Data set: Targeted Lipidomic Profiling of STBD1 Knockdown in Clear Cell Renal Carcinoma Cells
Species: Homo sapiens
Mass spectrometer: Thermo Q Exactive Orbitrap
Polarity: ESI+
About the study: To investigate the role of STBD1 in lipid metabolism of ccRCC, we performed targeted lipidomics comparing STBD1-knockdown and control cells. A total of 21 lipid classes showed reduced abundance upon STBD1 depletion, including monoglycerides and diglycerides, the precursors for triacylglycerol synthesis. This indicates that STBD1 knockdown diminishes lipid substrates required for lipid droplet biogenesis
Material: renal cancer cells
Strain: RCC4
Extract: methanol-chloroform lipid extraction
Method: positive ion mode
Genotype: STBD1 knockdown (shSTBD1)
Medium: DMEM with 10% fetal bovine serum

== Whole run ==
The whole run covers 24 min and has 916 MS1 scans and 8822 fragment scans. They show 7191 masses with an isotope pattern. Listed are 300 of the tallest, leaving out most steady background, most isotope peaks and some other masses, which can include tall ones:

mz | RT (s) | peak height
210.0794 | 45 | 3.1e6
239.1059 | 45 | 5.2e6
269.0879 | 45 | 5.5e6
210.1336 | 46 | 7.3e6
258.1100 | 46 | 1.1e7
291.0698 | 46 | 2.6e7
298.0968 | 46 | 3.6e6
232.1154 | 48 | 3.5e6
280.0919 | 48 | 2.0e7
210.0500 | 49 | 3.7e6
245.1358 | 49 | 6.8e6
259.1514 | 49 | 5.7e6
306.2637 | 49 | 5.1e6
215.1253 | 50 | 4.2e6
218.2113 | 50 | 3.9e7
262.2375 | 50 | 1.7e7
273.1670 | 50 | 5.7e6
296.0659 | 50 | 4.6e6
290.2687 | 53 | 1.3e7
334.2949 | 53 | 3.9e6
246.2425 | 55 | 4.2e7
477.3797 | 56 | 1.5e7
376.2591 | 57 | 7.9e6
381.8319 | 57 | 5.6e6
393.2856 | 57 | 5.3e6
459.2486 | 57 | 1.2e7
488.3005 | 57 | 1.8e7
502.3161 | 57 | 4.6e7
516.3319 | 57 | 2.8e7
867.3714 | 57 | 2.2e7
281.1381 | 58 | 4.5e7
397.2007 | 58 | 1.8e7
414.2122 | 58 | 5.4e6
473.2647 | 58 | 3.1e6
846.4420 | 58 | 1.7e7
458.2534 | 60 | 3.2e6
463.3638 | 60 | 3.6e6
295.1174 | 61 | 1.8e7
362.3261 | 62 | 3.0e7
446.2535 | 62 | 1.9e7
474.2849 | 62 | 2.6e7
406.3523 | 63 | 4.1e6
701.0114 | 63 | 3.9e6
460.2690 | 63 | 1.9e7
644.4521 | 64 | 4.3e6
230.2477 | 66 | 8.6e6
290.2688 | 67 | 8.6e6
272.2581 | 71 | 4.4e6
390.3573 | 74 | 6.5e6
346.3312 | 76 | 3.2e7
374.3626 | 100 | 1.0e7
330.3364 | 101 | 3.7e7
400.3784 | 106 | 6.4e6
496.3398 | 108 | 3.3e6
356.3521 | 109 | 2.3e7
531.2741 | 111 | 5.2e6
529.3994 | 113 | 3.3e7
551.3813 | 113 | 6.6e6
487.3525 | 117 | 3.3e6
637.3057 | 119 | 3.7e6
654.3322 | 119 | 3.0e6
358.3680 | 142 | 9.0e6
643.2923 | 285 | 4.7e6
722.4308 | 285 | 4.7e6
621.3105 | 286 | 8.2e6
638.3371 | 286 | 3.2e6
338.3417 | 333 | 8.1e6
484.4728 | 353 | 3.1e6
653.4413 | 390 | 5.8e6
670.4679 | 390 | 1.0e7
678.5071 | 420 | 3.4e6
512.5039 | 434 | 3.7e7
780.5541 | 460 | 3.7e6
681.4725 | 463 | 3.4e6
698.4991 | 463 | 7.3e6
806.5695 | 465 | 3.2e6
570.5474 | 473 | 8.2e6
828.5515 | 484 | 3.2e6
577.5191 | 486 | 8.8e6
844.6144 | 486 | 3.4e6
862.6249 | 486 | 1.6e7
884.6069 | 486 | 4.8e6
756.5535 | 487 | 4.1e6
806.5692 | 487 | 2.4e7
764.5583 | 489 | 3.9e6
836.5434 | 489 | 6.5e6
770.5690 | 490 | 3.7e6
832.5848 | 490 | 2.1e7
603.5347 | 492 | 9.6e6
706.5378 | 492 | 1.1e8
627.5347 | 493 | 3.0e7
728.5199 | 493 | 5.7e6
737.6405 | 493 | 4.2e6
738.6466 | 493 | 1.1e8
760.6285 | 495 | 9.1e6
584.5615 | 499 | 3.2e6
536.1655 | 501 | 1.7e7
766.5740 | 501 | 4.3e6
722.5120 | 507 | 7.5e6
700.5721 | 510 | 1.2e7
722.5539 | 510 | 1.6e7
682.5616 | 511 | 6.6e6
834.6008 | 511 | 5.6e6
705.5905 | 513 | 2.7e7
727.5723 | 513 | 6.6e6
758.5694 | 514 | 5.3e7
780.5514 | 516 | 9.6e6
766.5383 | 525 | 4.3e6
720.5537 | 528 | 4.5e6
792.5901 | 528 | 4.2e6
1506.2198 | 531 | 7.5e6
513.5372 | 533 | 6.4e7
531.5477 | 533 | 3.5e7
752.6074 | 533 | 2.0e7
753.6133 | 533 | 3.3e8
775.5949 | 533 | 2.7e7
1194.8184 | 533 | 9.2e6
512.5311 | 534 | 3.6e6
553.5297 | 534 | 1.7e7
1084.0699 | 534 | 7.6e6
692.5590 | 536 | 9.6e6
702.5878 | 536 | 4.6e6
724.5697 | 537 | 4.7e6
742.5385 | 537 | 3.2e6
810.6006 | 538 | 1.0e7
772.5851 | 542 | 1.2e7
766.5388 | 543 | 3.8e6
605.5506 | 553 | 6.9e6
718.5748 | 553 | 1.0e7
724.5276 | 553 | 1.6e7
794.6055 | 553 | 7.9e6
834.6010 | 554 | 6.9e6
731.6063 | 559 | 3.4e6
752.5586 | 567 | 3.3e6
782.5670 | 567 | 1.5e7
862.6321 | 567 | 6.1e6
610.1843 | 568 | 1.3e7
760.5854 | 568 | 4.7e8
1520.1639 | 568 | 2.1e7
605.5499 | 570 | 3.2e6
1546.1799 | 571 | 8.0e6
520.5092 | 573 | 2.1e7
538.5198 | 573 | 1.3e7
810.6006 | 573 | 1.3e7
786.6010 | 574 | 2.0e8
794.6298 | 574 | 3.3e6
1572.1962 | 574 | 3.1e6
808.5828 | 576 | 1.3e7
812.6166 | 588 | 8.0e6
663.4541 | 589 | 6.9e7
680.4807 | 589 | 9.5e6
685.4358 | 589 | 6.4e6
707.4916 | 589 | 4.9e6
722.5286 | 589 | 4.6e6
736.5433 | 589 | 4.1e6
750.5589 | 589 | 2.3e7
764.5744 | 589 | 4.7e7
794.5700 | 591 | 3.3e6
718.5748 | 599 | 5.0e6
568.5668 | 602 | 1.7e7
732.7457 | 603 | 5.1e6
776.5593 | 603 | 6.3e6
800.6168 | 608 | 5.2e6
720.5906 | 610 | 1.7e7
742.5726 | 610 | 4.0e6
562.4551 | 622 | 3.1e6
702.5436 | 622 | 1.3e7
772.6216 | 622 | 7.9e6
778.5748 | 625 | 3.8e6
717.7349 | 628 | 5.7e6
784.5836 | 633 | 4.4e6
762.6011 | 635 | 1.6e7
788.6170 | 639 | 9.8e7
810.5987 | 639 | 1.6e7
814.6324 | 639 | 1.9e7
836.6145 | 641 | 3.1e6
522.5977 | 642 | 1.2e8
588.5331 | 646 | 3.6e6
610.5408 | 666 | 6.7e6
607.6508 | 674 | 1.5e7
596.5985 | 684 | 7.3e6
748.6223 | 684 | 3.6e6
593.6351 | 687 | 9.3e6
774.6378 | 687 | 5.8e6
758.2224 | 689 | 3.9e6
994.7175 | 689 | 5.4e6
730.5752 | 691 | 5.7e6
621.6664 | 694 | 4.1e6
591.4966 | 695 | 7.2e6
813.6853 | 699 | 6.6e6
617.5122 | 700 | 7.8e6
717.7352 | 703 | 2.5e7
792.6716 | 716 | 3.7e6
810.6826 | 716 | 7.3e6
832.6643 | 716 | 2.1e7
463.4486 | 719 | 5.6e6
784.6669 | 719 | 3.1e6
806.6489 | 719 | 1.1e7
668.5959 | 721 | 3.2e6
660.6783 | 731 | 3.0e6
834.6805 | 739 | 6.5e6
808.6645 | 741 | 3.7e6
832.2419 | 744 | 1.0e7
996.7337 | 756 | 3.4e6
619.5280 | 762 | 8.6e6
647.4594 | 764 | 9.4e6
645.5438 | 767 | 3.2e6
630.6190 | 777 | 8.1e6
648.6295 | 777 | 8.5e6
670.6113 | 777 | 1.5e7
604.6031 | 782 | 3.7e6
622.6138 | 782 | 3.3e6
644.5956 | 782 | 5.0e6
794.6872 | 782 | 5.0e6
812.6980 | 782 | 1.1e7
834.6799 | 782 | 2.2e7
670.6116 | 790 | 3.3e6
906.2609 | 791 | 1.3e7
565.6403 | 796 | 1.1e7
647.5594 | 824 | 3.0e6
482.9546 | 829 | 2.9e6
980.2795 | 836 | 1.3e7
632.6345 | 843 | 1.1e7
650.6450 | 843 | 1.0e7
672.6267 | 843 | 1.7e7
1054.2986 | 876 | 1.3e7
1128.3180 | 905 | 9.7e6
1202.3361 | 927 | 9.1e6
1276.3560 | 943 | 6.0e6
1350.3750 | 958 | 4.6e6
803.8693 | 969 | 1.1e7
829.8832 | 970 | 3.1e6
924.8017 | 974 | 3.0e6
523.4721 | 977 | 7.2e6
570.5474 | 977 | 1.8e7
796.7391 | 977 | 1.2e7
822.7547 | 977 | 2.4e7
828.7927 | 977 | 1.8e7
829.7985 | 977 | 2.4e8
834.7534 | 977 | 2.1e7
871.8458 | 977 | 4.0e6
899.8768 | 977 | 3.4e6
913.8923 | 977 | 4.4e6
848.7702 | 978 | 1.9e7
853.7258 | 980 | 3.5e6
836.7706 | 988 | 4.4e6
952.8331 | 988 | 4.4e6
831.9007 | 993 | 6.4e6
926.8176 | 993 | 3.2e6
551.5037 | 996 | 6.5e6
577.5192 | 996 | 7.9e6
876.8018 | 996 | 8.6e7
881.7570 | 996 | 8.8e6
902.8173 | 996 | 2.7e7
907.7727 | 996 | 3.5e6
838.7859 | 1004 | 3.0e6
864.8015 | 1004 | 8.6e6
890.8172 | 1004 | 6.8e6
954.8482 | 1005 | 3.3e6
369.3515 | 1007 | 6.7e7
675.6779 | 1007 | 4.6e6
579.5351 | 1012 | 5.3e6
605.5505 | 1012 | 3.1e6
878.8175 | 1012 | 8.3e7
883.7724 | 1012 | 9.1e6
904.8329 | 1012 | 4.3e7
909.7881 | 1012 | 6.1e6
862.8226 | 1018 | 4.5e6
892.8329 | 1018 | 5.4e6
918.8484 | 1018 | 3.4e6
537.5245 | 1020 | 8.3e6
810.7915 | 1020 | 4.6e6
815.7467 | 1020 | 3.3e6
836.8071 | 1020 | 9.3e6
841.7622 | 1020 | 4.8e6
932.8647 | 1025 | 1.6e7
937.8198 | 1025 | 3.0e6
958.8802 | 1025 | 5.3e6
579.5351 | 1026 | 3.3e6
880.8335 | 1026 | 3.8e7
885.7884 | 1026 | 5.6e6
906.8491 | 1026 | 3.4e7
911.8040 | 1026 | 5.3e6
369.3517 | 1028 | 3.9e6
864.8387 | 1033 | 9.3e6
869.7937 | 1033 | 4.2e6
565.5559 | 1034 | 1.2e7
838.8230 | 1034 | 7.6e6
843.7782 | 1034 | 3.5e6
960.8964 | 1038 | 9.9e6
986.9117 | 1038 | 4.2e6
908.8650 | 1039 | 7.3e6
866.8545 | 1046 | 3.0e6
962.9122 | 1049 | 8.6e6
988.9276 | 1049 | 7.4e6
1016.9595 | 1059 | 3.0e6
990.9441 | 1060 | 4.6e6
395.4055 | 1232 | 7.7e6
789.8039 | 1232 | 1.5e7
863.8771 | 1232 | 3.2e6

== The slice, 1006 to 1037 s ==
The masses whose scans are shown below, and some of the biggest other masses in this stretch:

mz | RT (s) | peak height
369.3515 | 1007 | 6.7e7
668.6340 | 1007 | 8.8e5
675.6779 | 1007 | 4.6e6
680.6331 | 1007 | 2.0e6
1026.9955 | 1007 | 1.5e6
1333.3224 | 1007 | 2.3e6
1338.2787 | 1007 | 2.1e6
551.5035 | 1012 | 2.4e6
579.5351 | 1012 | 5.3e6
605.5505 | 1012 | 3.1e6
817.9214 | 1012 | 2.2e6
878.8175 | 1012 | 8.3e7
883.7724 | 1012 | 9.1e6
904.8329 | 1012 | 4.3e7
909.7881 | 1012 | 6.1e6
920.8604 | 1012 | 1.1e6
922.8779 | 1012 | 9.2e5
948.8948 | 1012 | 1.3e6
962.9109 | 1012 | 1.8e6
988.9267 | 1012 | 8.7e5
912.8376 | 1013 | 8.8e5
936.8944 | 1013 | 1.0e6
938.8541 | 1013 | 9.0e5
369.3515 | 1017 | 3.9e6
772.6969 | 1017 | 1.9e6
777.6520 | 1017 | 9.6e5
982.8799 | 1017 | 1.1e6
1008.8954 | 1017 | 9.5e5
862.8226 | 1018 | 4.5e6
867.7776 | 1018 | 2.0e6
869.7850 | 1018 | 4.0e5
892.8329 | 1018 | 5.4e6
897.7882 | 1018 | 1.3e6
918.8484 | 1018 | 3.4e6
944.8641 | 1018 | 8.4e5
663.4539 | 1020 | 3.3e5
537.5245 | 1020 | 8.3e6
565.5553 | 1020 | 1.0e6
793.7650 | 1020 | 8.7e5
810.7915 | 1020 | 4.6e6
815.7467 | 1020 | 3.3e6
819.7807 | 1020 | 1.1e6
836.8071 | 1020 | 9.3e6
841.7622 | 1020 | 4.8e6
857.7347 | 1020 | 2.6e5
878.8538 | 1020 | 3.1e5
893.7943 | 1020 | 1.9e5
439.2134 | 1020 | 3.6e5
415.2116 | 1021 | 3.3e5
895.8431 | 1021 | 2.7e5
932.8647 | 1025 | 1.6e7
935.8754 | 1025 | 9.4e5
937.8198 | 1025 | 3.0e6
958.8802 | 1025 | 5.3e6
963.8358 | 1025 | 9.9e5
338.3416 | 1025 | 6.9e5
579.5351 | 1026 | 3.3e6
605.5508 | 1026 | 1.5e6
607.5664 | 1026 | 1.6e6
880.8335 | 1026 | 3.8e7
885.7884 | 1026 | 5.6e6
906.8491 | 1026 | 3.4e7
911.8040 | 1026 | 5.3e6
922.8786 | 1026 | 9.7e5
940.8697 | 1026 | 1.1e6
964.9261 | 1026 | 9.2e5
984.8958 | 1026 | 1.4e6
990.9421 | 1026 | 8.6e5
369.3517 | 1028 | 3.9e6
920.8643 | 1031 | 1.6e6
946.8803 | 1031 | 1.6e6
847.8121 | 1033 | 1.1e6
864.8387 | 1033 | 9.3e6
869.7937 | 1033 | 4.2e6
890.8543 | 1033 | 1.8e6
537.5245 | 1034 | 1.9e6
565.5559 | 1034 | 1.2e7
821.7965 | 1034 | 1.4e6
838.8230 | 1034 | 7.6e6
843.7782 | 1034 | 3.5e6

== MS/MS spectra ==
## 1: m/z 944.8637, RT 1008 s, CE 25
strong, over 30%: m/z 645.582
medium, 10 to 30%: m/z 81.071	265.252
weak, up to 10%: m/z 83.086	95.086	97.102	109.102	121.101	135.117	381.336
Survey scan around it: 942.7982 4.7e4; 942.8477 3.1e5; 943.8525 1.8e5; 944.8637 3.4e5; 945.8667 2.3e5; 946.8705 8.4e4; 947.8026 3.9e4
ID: Composition C60H114NO6+; not identified further.

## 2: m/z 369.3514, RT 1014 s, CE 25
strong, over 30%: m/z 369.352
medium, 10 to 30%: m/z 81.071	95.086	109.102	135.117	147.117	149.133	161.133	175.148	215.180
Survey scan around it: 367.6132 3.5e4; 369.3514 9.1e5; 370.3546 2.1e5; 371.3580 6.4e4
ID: [M+H-H2O]+ of C27H46O; best candidate, uncertain: Cholesterol, CC(C)CCCC(C)C1CCC2C3CC=C4CC(O)CCC4(C)C3CCC12C. Estimated probability 0.54. Likely class: Steroids and steroid derivatives.
Structure candidates for C27H46O [M+H-H2O]+, most likely first: Cholesterol, CC(C)CCCC(C)C1CCC2C3CC=C4CC(O)CCC4(C)C3CCC12C (0.54); not listed (0.46)
Peak assignments: m/z 81.071 C6H9+; m/z 95.086 C7H11+; m/z 109.102 C8H13+; m/z 135.117 C10H15+; m/z 147.117 C11H15+; m/z 149.133 C11H17+; m/z 161.133 C12H17+; m/z 215.180 C16H23+; m/z 369.352 C27H45+ precursor

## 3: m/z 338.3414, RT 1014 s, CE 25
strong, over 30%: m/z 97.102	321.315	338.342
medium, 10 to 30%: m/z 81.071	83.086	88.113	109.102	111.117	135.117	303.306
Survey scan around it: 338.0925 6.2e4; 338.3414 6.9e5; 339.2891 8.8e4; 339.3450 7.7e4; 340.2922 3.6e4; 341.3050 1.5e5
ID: Composition C22H44NO+; not identified further. Estimated probability 1.00. Likely class: Fatty Acyls. May be an in-source fragment.
Peak assignments: m/z 81.071 C6H9+; m/z 83.086 C6H11+; m/z 88.113 C5H14N+; m/z 97.102 C7H13+; m/z 109.102 C8H13+; m/z 111.117 C8H15+; m/z 135.117 C10H15+; m/z 303.306 C22H39+; m/z 338.342 C22H44NO+ precursor

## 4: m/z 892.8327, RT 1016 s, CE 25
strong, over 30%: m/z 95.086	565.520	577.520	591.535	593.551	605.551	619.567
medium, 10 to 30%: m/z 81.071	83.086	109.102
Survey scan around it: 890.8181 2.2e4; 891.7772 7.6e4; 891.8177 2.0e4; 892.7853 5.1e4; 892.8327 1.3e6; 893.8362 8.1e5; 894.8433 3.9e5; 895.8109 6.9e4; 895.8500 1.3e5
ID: Level 3: TG 53:1 | C56H106O6 | [M+NH4]+. Sum composition; the individual chains are not resolved.
Peak assignments: m/z 81.071 C6H9+; m/z 83.086 C6H11+; m/z 95.086 C7H11+; m/z 109.102 C8H13+; m/z 565.520 C36H69O4+; m/z 577.520 C37H69O4+; m/z 593.551 C38H73O4+; m/z 619.567 C40H75O4+

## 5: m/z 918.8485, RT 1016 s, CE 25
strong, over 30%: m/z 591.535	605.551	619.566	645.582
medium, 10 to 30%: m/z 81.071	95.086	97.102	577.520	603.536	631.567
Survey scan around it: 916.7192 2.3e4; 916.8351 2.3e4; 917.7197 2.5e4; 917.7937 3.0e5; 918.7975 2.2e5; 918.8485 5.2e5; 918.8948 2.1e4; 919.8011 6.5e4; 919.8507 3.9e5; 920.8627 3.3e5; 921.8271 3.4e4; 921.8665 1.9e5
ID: Level 3: TG 55:2 | C58H108O6 | [M+NH4]+. Sum composition; the individual chains are not resolved.
Peak assignments: m/z 81.071 C6H9+; m/z 95.086 C7H11+; m/z 97.102 C7H13+; m/z 603.536 C39H71O4+

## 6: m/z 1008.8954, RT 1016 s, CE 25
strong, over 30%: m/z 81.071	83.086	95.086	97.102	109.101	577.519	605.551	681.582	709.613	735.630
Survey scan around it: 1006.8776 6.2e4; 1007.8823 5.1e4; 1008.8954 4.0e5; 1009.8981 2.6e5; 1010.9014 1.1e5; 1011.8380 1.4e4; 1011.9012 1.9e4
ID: triacylglycerol; TG 62:6; C65H114O6; [M+NH4]+. Only the total of carbons and double bonds is known.
Peak assignments: m/z 81.071 C6H9+; m/z 83.086 C6H11+; m/z 95.086 C7H11+; m/z 97.102 C7H13+; m/z 109.101 C8H13+; m/z 735.630 C49H83O4+

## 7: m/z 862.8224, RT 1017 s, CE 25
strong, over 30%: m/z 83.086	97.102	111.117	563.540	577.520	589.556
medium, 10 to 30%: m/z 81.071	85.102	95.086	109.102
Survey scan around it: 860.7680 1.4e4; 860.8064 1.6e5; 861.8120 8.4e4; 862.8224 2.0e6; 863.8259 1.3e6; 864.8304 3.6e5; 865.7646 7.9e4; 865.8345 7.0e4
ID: Composition C55H108NO5+; not identified further. Estimated probability 0.99. Likely class: Glycerolipids.
Peak assignments: m/z 81.071 C6H9+; m/z 83.086 C6H11+; m/z 85.102 C6H13+; m/z 95.086 C7H11+; m/z 97.102 C7H13+; m/z 109.102 C8H13+; m/z 111.117 C8H15+; m/z 577.520 C37H69O4+

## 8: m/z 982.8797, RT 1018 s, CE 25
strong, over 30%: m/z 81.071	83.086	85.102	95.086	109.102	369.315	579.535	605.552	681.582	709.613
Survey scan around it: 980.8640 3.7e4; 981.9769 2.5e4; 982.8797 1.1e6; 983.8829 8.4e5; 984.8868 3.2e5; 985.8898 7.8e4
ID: triacylglycerol; TG 60:5; C63H112O6; [M+NH4]+. Sum composition; the individual chains are not resolved.
Peak assignments: m/z 81.071 C6H9+; m/z 83.086 C6H11+; m/z 85.102 C6H13+; m/z 95.086 C7H11+; m/z 109.102 C8H13+; m/z 605.552 C39H73O4+

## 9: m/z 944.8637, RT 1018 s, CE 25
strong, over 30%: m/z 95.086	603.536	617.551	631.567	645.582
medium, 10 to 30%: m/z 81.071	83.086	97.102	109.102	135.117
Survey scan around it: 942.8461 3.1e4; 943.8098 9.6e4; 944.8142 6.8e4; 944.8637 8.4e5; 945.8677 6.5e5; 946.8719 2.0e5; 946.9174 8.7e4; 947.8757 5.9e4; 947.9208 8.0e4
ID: Lipid: TG 57:3 (C60H110O6, [M+NH4]+).
Peak assignments: m/z 81.071 C6H9+; m/z 83.086 C6H11+; m/z 95.086 C7H11+; m/z 97.102 C7H13+; m/z 109.102 C8H13+; m/z 135.117 C10H15+; m/z 603.536 C39H71O4+

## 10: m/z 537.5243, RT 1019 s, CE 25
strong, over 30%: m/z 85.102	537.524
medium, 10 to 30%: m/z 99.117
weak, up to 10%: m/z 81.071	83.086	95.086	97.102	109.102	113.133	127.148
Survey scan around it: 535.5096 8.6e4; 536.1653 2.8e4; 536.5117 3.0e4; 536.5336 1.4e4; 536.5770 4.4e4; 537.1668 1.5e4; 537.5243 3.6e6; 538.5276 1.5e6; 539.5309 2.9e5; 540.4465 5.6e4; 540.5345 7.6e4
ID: The ion is best explained as C35H69O3+.
Peak assignments: m/z 83.086 C6H11+; m/z 85.102 C6H13+; m/z 95.086 C7H11+; m/z 99.117 C7H15+; m/z 113.133 C8H17+; m/z 537.524 C35H69O3+ precursor

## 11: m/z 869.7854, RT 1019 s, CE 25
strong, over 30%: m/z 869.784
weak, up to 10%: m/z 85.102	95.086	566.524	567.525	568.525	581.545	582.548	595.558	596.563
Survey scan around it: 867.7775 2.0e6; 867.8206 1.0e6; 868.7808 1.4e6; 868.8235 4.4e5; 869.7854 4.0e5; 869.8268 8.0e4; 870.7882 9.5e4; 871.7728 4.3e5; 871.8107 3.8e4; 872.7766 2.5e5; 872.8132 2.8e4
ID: By mass alone: 95.086 C7H11+, 85.102 C6H13+.

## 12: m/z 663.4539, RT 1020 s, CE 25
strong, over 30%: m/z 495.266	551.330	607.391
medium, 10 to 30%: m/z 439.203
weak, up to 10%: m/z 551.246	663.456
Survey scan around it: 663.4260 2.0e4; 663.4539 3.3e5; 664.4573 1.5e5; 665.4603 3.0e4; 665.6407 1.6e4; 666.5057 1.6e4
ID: Putatively Tris(2,4-di-tert-butylphenyl)phosphate (C42H63O4P, [M+H]+): CC(C)(C)c1ccc(OP(=O)(Oc2ccc(C(C)(C)C)cc2C(C)(C)C)Oc2ccc(C(C)(C)C)cc2C(C)(C)C)c(C(C)(C)C)c1 A positional isomer or stereoisomer could give the same spectrum.
Peak assignments: m/z 551.330 C34H48O4P+; m/z 663.456 C42H64O4P+ precursor

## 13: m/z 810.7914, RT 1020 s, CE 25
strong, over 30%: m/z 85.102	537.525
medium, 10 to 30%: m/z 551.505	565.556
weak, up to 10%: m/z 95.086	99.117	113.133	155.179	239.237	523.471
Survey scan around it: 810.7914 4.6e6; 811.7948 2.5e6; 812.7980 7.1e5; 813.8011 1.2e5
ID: Best ion formula, uncertain: C51H104NO5+.

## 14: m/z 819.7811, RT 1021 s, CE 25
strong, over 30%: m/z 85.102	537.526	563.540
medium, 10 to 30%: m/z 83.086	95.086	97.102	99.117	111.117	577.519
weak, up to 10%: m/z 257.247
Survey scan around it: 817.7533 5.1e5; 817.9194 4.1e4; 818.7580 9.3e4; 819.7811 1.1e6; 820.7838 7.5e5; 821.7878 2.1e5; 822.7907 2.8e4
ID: Likely formula C53H102O5 ([M+H]+, ion C53H103O5+). Estimated probability 0.99. Likely class: Glycerolipids.
Peak assignments: m/z 83.086 C6H11+; m/z 85.102 C6H13+; m/z 95.086 C7H11+; m/z 97.102 C7H13+; m/z 99.117 C7H15+; m/z 111.117 C8H15+; m/z 537.526 C35H69O3+

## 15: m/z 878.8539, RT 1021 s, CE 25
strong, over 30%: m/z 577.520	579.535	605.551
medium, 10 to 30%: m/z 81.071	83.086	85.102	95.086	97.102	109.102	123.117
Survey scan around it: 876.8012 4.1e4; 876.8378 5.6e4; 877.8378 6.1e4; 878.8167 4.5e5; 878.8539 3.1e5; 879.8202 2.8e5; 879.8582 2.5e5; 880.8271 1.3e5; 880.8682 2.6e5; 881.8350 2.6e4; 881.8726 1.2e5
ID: By mass alone: 123.117 C9H15+, 109.102 C8H13+, 97.102 C7H13+, 95.086 C7H11+, 85.102 C6H13+, 83.086 C6H11+, 81.071 C6H9+. The spectrum may be mixed.

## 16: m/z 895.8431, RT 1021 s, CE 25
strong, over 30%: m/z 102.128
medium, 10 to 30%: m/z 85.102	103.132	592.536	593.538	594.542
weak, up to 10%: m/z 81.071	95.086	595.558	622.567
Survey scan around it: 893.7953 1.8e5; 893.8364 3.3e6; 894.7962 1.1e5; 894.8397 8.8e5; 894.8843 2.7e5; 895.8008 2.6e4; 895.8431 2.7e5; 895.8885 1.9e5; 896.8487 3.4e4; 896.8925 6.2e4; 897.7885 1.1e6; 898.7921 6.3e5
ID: Composition C55H111N2O6+; not identified further. Another ion of the same compound would help confirm this. Estimated probability 0.98.
Peak assignments: m/z 81.071 C6H9+; m/z 85.102 C6H13+; m/z 95.086 C7H11+; m/z 102.128 C6H16N+

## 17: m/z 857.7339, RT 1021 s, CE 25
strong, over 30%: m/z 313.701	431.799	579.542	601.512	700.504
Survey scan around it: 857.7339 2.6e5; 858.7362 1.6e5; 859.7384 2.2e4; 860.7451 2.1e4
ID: Comes out with scan 14, and together they fit one molecule, C53H102O5, as [M+H]+ there and [M+K]+ here. That would make the ion C53H102KO5+.

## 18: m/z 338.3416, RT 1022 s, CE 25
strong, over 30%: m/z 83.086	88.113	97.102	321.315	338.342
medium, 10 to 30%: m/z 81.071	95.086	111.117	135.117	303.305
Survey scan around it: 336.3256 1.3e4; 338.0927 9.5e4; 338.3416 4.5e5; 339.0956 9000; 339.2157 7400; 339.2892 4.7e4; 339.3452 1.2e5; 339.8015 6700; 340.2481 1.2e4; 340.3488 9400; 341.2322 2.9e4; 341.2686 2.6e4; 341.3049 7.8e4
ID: Likely formula C22H43NO ([M+H]+, ion C22H44NO+). Estimated probability 0.95. Likely class: Fatty Acyls.
Peak assignments: m/z 81.071 C6H9+; m/z 83.086 C6H11+; m/z 88.113 C5H14N+; m/z 95.086 C7H11+; m/z 97.102 C7H13+; m/z 111.117 C8H15+; m/z 135.117 C10H15+; m/z 303.305 C22H39+; m/z 338.342 C22H44NO+ precursor

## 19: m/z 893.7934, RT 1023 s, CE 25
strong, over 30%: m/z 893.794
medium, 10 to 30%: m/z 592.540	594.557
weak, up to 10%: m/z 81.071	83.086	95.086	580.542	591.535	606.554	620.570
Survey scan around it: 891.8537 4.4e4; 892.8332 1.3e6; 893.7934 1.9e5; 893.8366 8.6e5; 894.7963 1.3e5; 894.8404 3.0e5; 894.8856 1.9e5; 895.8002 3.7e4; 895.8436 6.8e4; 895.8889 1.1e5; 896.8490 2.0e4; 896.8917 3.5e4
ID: Composition C57H106NaO5+; not identified further. Another ion of the same compound would help confirm this. The spectrum may be mixed.

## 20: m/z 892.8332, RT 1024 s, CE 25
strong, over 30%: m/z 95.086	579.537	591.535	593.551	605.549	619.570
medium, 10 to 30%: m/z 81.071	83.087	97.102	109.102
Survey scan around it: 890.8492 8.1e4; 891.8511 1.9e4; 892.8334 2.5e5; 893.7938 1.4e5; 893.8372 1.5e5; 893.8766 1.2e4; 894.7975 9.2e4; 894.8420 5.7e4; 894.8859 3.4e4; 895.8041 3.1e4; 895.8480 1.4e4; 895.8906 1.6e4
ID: [M+NH4]+ of TG 53:1, C56H106O6 (rule-based lipid annotation).
Peak assignments: m/z 81.071 C6H9+; m/z 83.087 C6H11+; m/z 95.086 C7H11+; m/z 97.102 C7H13+; m/z 109.102 C8H13+; m/z 579.537 C37H71O4+; m/z 593.551 C38H73O4+; m/z 619.570 C40H75O4+

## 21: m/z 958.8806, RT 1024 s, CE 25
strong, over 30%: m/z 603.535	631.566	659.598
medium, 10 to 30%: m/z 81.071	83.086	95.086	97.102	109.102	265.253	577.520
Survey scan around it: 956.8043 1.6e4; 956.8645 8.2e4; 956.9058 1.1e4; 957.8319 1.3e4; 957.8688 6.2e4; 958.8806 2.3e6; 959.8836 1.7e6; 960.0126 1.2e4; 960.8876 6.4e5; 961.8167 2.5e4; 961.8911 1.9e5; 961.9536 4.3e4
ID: [M+NH4]+ of TG 58:3, C61H112O6 (rule-based lipid annotation). Sum composition; the individual chains are not resolved.
Peak assignments: m/z 81.071 C6H9+; m/z 83.086 C6H11+; m/z 95.086 C7H11+; m/z 97.102 C7H13+; m/z 109.102 C8H13+; m/z 577.520 C37H69O4+

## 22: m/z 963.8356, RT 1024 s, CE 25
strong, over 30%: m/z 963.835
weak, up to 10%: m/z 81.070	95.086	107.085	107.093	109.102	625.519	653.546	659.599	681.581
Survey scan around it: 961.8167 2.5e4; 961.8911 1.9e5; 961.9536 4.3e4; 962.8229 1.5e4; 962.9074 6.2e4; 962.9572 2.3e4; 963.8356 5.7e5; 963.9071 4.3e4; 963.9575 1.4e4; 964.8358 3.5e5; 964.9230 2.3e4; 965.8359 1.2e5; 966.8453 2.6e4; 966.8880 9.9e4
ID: Comes out with scan 21, and together they fit one molecule, C61H112O6, as [M+NH4]+ there and [M+Na]+ here. The ion is then C61H112NaO6+.
Peak assignments: m/z 81.070 C6H9+; m/z 95.086 C7H11+; m/z 107.085 C8H11+; m/z 109.102 C8H13+; m/z 625.519 C39H70NaO4+; m/z 681.581 C43H78NaO4+; m/z 963.835 C61H112NaO6+ precursor

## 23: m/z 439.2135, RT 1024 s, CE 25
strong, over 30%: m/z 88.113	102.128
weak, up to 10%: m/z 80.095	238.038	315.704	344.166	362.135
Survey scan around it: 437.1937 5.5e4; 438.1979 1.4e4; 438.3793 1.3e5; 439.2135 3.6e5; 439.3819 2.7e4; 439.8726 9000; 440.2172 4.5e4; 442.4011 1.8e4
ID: Tentative formulas, best first: C27H27N4O2+, score 0.26. By mass alone: 102.128 C6H16N+, 88.113 C5H14N+.

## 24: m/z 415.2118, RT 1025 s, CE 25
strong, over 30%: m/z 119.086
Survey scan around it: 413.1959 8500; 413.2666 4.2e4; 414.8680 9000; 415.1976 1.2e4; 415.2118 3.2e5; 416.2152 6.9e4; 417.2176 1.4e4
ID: Best ion formula, uncertain: C24H31O6+. Estimated probability 0.71.
Structure candidates for C24H30O6 [M+H]+, most likely first: Dimethyldibenzylidene sorbitol, Cc1ccc(C2OC3COC(c4ccc(C)c(C)c4)OC3C(C(O)CO)O2)cc1C (0.28); CCc1ccc(C2OC3COC(c4ccc(CC)cc4)OC3C(C(O)CO)O2)cc1 (0.06); not listed (0.66)
Peak assignments: m/z 119.086 C9H11+

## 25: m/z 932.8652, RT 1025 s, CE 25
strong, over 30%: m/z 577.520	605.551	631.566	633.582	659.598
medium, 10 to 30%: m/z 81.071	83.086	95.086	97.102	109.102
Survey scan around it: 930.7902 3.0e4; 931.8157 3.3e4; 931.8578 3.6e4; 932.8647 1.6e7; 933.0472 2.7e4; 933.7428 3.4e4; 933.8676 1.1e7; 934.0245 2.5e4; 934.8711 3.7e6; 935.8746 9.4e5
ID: Level 3: TG 56:2 | C59H110O6 | [M+NH4]+. Only the total of carbons and double bonds is known.
Peak assignments: m/z 81.071 C6H9+; m/z 83.086 C6H11+; m/z 95.086 C7H11+; m/z 97.102 C7H13+; m/z 109.102 C8H13+

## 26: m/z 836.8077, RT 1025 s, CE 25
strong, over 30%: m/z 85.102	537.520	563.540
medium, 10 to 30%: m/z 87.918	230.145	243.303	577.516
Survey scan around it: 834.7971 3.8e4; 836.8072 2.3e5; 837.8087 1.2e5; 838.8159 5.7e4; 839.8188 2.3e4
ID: Comes out with scan 14, and together they fit one molecule, C53H102O5, as [M+H]+ there and [M+NH4]+ here. That would make the ion C53H106NO5+.

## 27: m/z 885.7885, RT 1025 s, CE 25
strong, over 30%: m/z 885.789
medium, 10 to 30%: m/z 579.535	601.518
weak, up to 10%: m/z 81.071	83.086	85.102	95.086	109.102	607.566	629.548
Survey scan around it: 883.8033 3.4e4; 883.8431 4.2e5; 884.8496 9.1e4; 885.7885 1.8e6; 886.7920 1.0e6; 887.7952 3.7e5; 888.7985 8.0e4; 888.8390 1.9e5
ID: Likely formula C55H106O6 ([M+Na]+, ion C55H106NaO6+). Estimated probability 0.95. Likely class: Glycerolipids.
Peak assignments: m/z 81.071 C6H9+; m/z 83.086 C6H11+; m/z 85.102 C6H13+; m/z 95.086 C7H11+; m/z 109.102 C8H13+; m/z 579.535 C35H72NaO4+; m/z 601.518 C37H70NaO4+; m/z 607.566 C37H76NaO4+; m/z 885.789 C55H106NaO6+ precursor

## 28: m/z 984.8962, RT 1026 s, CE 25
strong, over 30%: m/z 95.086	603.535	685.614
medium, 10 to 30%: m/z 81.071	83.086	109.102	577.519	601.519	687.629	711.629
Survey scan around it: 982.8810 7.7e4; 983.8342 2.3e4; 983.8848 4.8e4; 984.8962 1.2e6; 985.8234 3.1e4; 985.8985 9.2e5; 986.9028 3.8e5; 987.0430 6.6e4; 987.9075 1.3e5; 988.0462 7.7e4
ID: [M+NH4]+ of TG 60:4, C63H114O6 (rule-based lipid annotation).
Peak assignments: m/z 81.071 C6H9+; m/z 83.086 C6H11+; m/z 95.086 C7H11+; m/z 109.102 C8H13+

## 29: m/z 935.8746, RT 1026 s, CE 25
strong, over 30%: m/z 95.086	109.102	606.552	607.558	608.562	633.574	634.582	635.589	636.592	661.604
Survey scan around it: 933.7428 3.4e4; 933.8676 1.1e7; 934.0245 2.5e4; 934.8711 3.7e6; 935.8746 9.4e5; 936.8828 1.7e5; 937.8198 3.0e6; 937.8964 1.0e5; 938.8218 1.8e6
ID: Best ion formula, uncertain: C58H115N2O6+. Another ion of the same compound would help confirm this. Estimated probability 0.90.
Peak assignments: m/z 95.086 C7H11+; m/z 109.102 C8H13+; m/z 633.574 C40H75NO4+•; m/z 634.582 C40H76NO4+; m/z 661.604 C42H79NO4+•

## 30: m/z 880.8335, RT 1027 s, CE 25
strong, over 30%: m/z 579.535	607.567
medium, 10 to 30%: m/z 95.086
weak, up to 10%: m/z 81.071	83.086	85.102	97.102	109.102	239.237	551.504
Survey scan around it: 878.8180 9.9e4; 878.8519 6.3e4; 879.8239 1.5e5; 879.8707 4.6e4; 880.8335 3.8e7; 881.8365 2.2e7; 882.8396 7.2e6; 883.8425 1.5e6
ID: Elutes with scan 27, and together they fit one molecule, C55H106O6, as [M+Na]+ there and [M+NH4]+ here. triacylglycerol; TG 52:0; C55H106O6; [M+NH4]+. Only the total of carbons and double bonds is known.
Peak assignments: m/z 81.071 C6H9+; m/z 83.086 C6H11+; m/z 85.102 C6H13+; m/z 95.086 C7H11+; m/z 97.102 C7H13+; m/z 109.102 C8H13+; m/z 239.237 C16H31O+; m/z 551.504 C35H67O4+

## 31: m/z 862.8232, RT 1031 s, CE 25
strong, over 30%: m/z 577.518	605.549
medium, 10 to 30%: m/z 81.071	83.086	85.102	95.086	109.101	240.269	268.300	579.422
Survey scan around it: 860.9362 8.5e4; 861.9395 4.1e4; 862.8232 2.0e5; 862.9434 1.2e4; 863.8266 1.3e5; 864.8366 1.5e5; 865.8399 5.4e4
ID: Composition C55H108NO5+; not identified further. A better scan would help confirm this.

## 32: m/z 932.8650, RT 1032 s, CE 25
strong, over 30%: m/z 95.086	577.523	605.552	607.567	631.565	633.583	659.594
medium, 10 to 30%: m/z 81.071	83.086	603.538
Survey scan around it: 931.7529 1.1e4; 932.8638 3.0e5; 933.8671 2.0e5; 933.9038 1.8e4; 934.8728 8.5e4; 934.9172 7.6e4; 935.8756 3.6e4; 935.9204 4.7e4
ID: triacylglycerol; TG 56:2; C59H110O6; [M+NH4]+.
Peak assignments: m/z 81.071 C6H9+; m/z 83.086 C6H11+; m/z 95.086 C7H11+; m/z 577.523 C37H69O4+; m/z 603.538 C39H71O4+; m/z 605.552 C39H73O4+; m/z 607.567 C39H75O4+; m/z 633.583 C41H77O4+

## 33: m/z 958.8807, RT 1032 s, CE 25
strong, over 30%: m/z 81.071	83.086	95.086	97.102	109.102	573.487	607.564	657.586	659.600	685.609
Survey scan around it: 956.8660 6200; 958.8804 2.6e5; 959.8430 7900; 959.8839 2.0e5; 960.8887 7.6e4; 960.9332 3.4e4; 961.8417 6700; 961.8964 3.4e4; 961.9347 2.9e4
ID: Best ion formula, uncertain: C61H116NO6+.
Peak assignments: m/z 81.071 C6H9+; m/z 83.086 C6H11+; m/z 95.086 C7H11+; m/z 97.102 C7H13+; m/z 109.102 C8H13+; m/z 657.586 C43H77O4+; m/z 659.600 C43H79O4+

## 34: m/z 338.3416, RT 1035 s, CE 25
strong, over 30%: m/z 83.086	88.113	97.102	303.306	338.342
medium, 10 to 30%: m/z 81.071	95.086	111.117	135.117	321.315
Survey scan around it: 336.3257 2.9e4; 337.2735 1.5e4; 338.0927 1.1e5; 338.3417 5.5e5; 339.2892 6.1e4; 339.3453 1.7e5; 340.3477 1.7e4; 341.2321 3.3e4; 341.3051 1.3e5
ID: Likely formula C22H43NO ([M+H]+, ion C22H44NO+). Estimated probability 0.95. Likely class: Fatty Acyls.
Peak assignments: m/z 81.071 C6H9+; m/z 83.086 C6H11+; m/z 88.113 C5H14N+; m/z 95.086 C7H11+; m/z 97.102 C7H13+; m/z 111.117 C8H15+; m/z 135.117 C10H15+; m/z 303.306 C22H39+; m/z 338.342 C22H44NO+ precursor

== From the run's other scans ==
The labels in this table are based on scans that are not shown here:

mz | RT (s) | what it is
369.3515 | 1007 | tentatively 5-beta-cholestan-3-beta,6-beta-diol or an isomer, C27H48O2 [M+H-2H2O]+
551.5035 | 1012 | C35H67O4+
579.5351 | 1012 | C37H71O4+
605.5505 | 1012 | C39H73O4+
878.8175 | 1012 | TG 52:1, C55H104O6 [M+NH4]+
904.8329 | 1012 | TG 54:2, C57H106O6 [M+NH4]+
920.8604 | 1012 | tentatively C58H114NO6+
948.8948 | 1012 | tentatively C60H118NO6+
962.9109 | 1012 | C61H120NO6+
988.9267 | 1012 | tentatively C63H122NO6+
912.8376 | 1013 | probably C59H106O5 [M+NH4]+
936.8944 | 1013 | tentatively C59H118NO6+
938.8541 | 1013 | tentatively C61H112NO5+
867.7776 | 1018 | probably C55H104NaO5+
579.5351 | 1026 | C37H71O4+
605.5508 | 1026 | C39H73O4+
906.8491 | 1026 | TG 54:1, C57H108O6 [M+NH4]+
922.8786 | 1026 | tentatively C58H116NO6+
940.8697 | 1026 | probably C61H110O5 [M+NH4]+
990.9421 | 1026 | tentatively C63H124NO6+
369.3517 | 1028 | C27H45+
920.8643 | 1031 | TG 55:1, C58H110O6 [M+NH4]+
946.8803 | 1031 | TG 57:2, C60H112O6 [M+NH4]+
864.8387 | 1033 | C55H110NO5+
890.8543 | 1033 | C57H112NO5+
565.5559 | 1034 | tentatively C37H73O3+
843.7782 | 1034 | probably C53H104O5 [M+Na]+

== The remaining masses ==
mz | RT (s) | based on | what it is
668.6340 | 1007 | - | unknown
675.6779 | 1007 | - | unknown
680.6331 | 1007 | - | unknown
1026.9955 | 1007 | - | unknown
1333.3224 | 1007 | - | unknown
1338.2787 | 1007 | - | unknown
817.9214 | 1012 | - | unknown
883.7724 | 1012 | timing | probably [M+Na]+ of the molecule that gives 878.8175 (TG 52:1)
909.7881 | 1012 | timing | probably [M+Na]+ of the molecule that gives 904.8329 (TG 54:2)
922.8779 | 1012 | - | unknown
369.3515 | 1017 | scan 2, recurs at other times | tentatively Cholesterol, C27H46O [M+H-H2O]+ (perhaps background, or a peak's tail)
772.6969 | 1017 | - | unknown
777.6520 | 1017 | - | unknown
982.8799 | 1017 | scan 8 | TG 60:5, C63H112O6 [M+NH4]+
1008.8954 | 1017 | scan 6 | TG 62:6, C65H114O6 [M+NH4]+
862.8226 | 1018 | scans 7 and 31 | C55H108NO5+
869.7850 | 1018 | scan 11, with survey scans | probably an isotope peak of 867.7776
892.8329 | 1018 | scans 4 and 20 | TG 53:1, C56H106O6 [M+NH4]+
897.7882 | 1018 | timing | probably [M+Na]+ of the molecule that gives 892.8329 (TG 53:1)
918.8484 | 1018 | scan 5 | TG 55:2, C58H108O6 [M+NH4]+
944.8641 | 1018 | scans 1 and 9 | TG 57:3, C60H110O6 [M+NH4]+
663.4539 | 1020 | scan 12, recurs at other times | putatively Tris(2,4-di-tert-butylphenyl)phosphate, C42H63O4P [M+H]+, usually a lab contaminant (perhaps background, or a peak's tail)
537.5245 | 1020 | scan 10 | C35H69O3+
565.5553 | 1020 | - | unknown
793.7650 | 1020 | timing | probably [M+H]+ of the molecule that gives 810.7915 (tentatively C51H100O5)
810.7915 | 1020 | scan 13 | tentatively C51H104NO5+, which with 793.7650 and 815.7467 fits [M+NH4]+ of C51H100O5
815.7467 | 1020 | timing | probably [M+Na]+ of the molecule that gives 810.7915 (tentatively C51H100O5)
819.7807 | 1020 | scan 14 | probably C53H102O5 [M+H]+
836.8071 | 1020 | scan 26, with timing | probably [M+NH4]+ of the molecule that gives 819.7807 (C53H102O5)
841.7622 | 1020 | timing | probably [M+Na]+ of the molecule that gives 819.7807 (C53H102O5)
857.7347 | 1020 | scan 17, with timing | probably [M+K]+ of the molecule that gives 819.7807 (C53H102O5)
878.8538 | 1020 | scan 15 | unknown
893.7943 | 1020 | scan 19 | probably C57H106NaO5+ (the spectrum may be mixed)
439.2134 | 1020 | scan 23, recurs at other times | unknown (perhaps background, or a peak's tail)
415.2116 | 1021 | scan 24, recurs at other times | tentatively C24H31O6+ (perhaps background, or a peak's tail)
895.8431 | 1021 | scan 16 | probably C55H111N2O6+
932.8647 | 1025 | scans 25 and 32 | TG 56:2, C59H110O6 [M+NH4]+
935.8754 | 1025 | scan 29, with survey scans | probably an isotope peak of 932.8647, and not the ion that its scan alone suggests
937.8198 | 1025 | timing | probably [M+Na]+ of the molecule that gives 932.8647 (TG 56:2)
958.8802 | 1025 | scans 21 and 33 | TG 58:3, C61H112O6 [M+NH4]+
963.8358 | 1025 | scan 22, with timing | probably [M+Na]+ of the molecule that gives 958.8802 (TG 58:3)
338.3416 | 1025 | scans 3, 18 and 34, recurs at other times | probably C22H43NO [M+H]+ (perhaps background, or a peak's tail)
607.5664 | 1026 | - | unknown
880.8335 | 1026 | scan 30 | TG 52:0, C55H106O6 [M+NH4]+
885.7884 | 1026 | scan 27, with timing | probably [M+Na]+ of the molecule that gives 880.8335 (TG 52:0)
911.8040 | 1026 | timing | probably [M+Na]+ of the molecule that gives 906.8491 (TG 54:1)
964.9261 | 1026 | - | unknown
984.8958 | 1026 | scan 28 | TG 60:4, C63H114O6 [M+NH4]+
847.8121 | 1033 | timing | probably [M+H]+ of the molecule that gives 864.8387 (C55H106O5)
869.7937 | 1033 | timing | probably [M+Na]+ of the molecule that gives 864.8387 (C55H106O5)
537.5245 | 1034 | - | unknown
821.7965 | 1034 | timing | probably [M+H]+ of the molecule that gives 843.7782 (C53H104O5)
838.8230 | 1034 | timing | probably [M+NH4]+ of the molecule that gives 843.7782 (C53H104O5)

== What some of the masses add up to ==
- At 1012 s, 2 masses probably come from one molecule, TG 52:1 (C55H104O6): 878.8175 [M+NH4]+ and 883.7724 [M+Na]+.
- At 1012 s, 2 masses probably come from one molecule, TG 54:2 (C57H106O6): 904.8329 [M+NH4]+ and 909.7881 [M+Na]+.
- At 1018 s, 2 masses probably come from one molecule, TG 53:1 (C56H106O6): 892.8329 [M+NH4]+ and 897.7882 [M+Na]+.
- At 1020 s, 4 masses probably come from one molecule, C53H102O5: 819.7807 [M+H]+, 841.7622 [M+Na]+, 836.8071 [M+NH4]+ and 857.7347 [M+K]+.
- At 1020 s, 3 masses probably come from one molecule, C51H100O5: 810.7915 [M+NH4]+, 793.7650 [M+H]+ and 815.7467 [M+Na]+.
- At 1025 s, 2 masses probably come from one molecule, TG 56:2 (C59H110O6): 932.8647 [M+NH4]+ and 937.8198 [M+Na]+.
- At 1025 s, 2 masses probably come from one molecule, TG 58:3 (C61H112O6): 958.8802 [M+NH4]+ and 963.8358 [M+Na]+.
- At 1026 s, 2 masses probably come from one molecule, TG 52:0 (C55H106O6): 880.8335 [M+NH4]+ and 885.7884 [M+Na]+.
- At 1026 s, 2 masses probably come from one molecule, TG 54:1 (C57H108O6): 906.8491 [M+NH4]+ and 911.8040 [M+Na]+.
- At 1033 s, 3 masses probably come from one molecule, C55H106O5: 864.8387 [M+NH4]+, 847.8121 [M+H]+ and 869.7937 [M+Na]+.
- At 1034 s, 3 masses probably come from one molecule, C53H104O5: 843.7782 [M+Na]+, 821.7965 [M+H]+ and 838.8230 [M+NH4]+.